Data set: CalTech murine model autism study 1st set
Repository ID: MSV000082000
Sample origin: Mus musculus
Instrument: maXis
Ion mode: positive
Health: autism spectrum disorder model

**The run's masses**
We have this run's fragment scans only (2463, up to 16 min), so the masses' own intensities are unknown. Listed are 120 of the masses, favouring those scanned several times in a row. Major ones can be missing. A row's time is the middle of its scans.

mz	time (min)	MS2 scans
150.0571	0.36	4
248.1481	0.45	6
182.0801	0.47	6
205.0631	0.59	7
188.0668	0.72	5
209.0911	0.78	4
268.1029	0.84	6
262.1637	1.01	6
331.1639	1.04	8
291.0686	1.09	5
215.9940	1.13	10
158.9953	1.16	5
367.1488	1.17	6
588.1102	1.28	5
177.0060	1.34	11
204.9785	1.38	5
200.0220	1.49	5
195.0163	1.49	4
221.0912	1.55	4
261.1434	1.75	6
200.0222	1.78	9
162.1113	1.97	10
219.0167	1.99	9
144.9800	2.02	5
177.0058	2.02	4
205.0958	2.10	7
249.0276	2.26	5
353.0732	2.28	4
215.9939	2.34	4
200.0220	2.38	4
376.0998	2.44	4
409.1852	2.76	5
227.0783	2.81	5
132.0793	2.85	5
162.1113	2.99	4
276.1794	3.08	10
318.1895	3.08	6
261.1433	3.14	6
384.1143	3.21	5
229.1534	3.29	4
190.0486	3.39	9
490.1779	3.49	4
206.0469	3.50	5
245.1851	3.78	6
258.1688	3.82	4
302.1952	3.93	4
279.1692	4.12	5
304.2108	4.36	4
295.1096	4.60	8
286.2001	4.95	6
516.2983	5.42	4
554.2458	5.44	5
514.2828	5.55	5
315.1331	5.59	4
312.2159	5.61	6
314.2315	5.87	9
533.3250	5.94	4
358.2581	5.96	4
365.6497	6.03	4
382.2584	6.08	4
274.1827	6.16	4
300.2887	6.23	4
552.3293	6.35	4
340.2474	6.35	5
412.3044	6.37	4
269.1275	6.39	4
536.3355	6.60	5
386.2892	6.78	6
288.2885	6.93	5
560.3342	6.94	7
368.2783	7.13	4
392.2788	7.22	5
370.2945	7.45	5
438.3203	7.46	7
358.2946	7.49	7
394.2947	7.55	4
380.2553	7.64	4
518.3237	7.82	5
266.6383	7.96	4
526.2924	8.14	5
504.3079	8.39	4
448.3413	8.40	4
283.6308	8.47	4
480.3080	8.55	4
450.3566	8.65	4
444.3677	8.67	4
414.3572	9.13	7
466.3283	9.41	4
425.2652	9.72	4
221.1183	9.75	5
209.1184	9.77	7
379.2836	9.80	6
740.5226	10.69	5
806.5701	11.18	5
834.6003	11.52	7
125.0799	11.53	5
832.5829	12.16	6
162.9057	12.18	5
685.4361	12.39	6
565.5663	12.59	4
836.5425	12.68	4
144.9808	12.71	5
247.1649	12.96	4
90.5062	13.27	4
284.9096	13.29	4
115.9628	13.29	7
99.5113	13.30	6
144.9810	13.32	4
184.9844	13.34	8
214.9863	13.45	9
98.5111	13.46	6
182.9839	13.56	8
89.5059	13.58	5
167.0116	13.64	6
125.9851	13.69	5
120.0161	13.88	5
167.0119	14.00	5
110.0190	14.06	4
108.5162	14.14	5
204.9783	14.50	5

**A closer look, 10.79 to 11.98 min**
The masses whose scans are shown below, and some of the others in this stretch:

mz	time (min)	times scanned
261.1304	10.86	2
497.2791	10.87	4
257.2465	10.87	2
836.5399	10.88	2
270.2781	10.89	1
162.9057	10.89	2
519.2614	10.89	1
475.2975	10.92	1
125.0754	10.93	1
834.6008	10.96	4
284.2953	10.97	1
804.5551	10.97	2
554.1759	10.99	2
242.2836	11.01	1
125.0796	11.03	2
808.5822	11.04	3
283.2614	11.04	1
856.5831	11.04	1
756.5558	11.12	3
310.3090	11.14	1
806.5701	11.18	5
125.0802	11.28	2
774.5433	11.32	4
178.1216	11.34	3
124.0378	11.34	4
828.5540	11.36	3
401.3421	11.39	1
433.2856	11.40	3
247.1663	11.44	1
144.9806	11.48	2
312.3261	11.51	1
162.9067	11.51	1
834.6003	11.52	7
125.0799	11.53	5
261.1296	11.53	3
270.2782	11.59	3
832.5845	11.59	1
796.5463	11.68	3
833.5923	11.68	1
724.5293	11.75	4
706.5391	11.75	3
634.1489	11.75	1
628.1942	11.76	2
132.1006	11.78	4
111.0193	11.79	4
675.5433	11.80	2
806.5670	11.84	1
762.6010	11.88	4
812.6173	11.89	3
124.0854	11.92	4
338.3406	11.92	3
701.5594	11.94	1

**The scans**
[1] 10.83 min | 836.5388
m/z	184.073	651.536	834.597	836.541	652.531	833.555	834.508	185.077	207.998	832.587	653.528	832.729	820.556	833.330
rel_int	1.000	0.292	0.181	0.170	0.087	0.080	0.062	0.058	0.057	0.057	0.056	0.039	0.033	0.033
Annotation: [M+H]+ of PS 40:6, C46H78NO10P. A better scan would help confirm this. (p = 0.91).
Fragment ions:
  207.998 = C5H7NO6P+
  836.541 = precursor

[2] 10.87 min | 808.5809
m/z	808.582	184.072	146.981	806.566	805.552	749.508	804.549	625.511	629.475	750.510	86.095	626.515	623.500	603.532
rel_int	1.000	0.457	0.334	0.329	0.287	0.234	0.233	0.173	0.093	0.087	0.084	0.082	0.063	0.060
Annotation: Tentative composition C44H84NNaO8P+. (p = 0.64). Class: Glycerophospholipids.
Fragment ions:
  86.095 = C5H12N+
  146.981 = C2H5NaO4P+
  749.508 = C41H75NaO8P+ (C3H9N lost)
  808.582 = precursor

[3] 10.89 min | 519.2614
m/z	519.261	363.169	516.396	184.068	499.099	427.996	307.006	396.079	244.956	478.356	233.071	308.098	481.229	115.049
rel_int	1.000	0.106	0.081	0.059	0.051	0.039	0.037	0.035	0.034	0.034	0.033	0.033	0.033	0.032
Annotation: Fragments with one fitting formula: 115.049 C4H7N2O2+. No confident formula. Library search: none.

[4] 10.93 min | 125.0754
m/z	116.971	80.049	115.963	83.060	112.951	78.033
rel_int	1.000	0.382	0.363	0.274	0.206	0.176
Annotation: No confident formula. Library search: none.

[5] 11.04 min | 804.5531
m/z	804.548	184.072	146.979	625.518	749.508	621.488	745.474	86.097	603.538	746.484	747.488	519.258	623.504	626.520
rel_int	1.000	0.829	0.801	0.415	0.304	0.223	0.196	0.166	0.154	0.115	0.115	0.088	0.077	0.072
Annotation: Probably PC 38:7, C46H78NO8P, as [M+H]+. A better scan would help confirm this. (p = 0.76).
Fragment ions:
  86.097 = C5H12N+
  184.072 = C5H15NO4P+
  621.488 = C41H65O4+
  623.504 = C41H67O4+
  745.474 = C43H70O8P+ (C3H9N lost)
  747.488 = C43H72O8P+ (C3H7N lost)
  749.508 = C43H74O8P+ (C3H5N lost)
  804.548 = precursor

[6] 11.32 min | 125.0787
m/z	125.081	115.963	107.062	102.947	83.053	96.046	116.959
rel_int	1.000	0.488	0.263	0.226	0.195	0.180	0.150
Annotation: Likely inorganic or metal-containing ion. A better scan would help confirm this. (p = 0.63)

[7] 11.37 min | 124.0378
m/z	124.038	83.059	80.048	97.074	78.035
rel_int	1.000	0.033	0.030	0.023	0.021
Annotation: Tentative composition C6H6NO2+.

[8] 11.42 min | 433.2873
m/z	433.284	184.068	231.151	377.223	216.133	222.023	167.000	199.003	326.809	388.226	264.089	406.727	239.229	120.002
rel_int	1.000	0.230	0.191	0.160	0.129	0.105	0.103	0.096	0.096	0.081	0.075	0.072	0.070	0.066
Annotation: Ion formula C28H37N2O2+; adduct and structure open. A better scan would help confirm this.

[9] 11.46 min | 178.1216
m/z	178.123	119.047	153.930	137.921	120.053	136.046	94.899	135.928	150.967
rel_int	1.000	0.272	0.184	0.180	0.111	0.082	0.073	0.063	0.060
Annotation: Tentative composition C11H16NO+. A better scan would help confirm this.

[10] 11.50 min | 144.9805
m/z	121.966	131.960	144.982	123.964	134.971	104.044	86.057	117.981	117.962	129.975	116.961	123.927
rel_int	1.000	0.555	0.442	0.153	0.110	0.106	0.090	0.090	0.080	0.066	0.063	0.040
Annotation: Likely inorganic or metal-containing ion. (p = 0.80)

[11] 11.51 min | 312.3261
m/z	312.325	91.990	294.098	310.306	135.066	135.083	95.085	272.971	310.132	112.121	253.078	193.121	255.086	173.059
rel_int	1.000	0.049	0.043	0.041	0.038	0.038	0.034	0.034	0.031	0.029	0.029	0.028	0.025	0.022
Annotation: Tentative composition C20H42NO+. A better scan would help confirm this.

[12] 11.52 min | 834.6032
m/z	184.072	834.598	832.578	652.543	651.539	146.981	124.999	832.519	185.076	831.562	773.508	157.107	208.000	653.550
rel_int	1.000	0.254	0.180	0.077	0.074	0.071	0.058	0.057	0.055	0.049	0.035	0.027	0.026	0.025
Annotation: Ion C48H85NO8P+, likely [M+H]+ of C48H84NO8P; structure open. (p = 0.75). Class: Glycerophospholipids.
Fragment ions:
  124.999 = C2H6O4P+
  184.072 = C5H15NO4P+
  834.598 = precursor

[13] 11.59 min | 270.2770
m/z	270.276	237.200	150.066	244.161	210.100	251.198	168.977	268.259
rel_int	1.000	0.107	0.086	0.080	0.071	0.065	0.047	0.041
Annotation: Tentative composition C17H36NO+. A better scan would help confirm this.

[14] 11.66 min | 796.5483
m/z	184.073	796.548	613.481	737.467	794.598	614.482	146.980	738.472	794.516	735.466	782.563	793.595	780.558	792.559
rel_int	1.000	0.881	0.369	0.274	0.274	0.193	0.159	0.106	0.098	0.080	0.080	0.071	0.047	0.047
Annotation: Tentative composition C42H80NNaO9P+. (p = 0.64).
Fragment ions:
  146.980 = C2H5NaO4P+
  737.467 = C39H71NaO9P+ (C3H9N lost)
  796.548 = precursor

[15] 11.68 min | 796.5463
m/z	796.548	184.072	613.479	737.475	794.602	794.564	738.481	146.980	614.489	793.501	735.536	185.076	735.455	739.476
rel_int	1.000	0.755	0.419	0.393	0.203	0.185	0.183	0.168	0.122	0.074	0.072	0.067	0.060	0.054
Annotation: Tentative composition C42H80NNaO9P+. (p = 0.64).
Fragment ions:
  146.980 = C2H5NaO4P+
  739.476 = C39H73NaO9P+ (C3H7N lost)
  796.548 = precursor

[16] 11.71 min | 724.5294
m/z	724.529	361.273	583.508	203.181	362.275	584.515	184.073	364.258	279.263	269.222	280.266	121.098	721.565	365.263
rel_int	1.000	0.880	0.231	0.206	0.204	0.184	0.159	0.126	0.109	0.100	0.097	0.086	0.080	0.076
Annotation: Tentative composition C41H75NO7P+. (p = 0.89). Class: Glycerophospholipids.
Fragment ions:
  269.222 = C20H29+
  365.263 = C22H37O4+
  583.508 = C39H67O3+
  584.515 = C35H71NO3P+
  724.529 = precursor

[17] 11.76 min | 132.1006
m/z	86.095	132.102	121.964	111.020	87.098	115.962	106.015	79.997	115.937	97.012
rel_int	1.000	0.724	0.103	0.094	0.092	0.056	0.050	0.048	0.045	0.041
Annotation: Ion C6H14NO2+, likely [M+H]+ of C6H13NO2; structure open. (p = 0.92). Class: Carboxylic acids and derivatives. A better scan would help confirm this.
Fragment ions:
  86.095 = C5H12N+ (CH2O2 lost)
  132.102 = precursor
Possible structures for C6H13NO2 [M+H]+ (probability):
  0.47 Leucine, CC(C)CC(N)C(=O)O
  0.06 Isoleucine, CCC(C)C(N)C(=O)O
  0.47 something else

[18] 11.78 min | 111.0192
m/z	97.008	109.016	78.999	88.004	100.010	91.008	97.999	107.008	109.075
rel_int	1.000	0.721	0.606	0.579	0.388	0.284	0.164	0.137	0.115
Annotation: Tentative composition C2H8O3P+. A better scan would help confirm this. Some main peaks are unassigned, so the spectrum may be mixed.

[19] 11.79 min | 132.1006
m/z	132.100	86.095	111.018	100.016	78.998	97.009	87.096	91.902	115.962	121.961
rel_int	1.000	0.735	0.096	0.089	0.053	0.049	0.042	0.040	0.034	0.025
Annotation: [M+H]+ of C6H13NO2; a weak lead is Leucine, CC(C)CC(N)C(=O)O or something close to it. (p = 0.57). Class: Carboxylic acids and derivatives. A better scan would help confirm this.
Fragment ions:
  86.095 = C5H12N+ (CH2O2 lost)
  132.100 = precursor

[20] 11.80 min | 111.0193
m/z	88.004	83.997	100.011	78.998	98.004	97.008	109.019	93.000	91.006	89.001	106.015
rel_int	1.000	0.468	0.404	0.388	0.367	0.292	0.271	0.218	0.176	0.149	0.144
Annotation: Tentative composition C2H8O3P+. A better scan would help confirm this. Some main peaks are unassigned, so the spectrum may be mixed.

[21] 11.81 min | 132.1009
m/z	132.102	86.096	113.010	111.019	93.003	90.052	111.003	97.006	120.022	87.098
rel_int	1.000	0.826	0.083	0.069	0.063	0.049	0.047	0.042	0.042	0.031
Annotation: [M+H]+ of C6H13NO2; a weak lead is Leucine, CC(C)CC(N)C(=O)O or something close to it. (p = 0.59). Class: Carboxylic acids and derivatives. A better scan would help confirm this.
Fragment ions:
  86.096 = C5H12N+ (CH2O2 lost)
  132.102 = precursor

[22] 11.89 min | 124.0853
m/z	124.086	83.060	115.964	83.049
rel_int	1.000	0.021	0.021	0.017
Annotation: Ion formula C6H10N3+; adduct and structure open. A better scan would help confirm this.

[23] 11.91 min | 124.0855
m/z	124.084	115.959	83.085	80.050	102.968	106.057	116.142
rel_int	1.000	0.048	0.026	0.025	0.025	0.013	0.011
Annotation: No confident formula. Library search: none.

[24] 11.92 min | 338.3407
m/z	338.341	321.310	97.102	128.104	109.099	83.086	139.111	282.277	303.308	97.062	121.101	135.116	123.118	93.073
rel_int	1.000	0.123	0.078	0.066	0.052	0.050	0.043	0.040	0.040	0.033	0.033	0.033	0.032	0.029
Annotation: Ion C22H44NO+, likely [M+H]+ of C22H43NO; structure open. (p = 0.91). Class: Fatty Acyls.
Fragment ions:
  83.086 = C6H11+
  97.102 = C7H13+
  109.099 = C8H13+
  121.101 = C9H13+
  135.116 = C10H15+
  139.111 = C9H15O+
  282.277 = C18H36NO+ (C4H8 lost)
  321.310 = C22H41O+ (NH3 lost)
  338.341 = precursor

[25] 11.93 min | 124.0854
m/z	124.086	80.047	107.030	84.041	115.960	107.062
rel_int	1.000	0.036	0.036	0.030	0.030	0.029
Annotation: Ion formula C6H10N3+; adduct and structure open. A better scan would help confirm this.

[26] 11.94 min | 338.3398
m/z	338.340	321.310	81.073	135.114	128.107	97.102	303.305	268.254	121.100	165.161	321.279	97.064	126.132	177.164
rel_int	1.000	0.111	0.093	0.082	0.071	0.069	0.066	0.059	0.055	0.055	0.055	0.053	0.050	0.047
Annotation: Ion formula C22H44NO+; adduct and structure open.

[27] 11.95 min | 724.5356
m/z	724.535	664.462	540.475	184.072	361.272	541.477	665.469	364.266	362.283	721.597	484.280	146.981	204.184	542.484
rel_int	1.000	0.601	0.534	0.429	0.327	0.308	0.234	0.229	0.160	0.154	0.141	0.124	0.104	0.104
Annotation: No confident formula. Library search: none.

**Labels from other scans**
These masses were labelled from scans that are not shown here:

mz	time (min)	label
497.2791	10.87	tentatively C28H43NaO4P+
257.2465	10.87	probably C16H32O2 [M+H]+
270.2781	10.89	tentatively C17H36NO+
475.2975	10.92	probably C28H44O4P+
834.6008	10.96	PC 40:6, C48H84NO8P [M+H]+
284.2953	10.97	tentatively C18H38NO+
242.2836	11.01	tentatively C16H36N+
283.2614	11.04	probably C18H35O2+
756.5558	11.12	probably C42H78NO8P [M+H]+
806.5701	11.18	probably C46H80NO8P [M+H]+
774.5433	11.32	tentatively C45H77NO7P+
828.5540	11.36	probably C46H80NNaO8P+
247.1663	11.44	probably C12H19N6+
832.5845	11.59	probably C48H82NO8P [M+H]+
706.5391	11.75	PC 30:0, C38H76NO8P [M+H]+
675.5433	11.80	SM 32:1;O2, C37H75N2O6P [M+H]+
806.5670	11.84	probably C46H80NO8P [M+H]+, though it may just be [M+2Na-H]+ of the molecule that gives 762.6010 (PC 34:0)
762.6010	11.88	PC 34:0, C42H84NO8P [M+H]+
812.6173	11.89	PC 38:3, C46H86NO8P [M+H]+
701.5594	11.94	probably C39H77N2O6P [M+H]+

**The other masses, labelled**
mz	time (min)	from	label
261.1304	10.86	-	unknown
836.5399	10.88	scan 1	likely PS 40:6, C46H78NO10P [M+H]+
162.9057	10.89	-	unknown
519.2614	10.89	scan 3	unknown
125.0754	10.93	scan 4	unknown
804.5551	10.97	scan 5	likely PC 38:7, C46H78NO8P [M+H]+
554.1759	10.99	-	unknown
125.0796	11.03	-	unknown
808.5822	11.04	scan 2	tentatively C44H84NNaO8P+
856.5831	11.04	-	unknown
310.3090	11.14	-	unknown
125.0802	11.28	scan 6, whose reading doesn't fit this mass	unknown
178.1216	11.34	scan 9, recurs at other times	tentatively C11H16NO+ (perhaps background, or a peak's tail)
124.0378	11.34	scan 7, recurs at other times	tentatively C6H6NO2+ (perhaps background, or a peak's tail)
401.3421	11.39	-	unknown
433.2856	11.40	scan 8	probably C28H37N2O2+
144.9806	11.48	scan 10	probably an inorganic or metal-containing ion
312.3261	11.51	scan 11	tentatively C20H42NO+
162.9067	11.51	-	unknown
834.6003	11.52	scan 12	probably C48H84NO8P [M+H]+
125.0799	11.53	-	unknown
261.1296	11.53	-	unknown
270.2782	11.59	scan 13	tentatively C17H36NO+
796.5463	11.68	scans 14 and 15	tentatively C42H80NNaO9P+
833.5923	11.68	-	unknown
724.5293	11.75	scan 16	tentatively C41H75NO7P+
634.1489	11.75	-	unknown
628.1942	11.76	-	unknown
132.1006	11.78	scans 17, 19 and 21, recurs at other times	tentatively Leucine or an isomer, C6H13NO2 [M+H]+ (perhaps background, or a peak's tail)
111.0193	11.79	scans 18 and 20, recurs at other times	tentatively C2H8O3P+ (the spectrum may be mixed) (perhaps background, or a peak's tail)
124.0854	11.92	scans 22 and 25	probably C6H10N3+
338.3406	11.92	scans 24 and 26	probably C22H43NO [M+H]+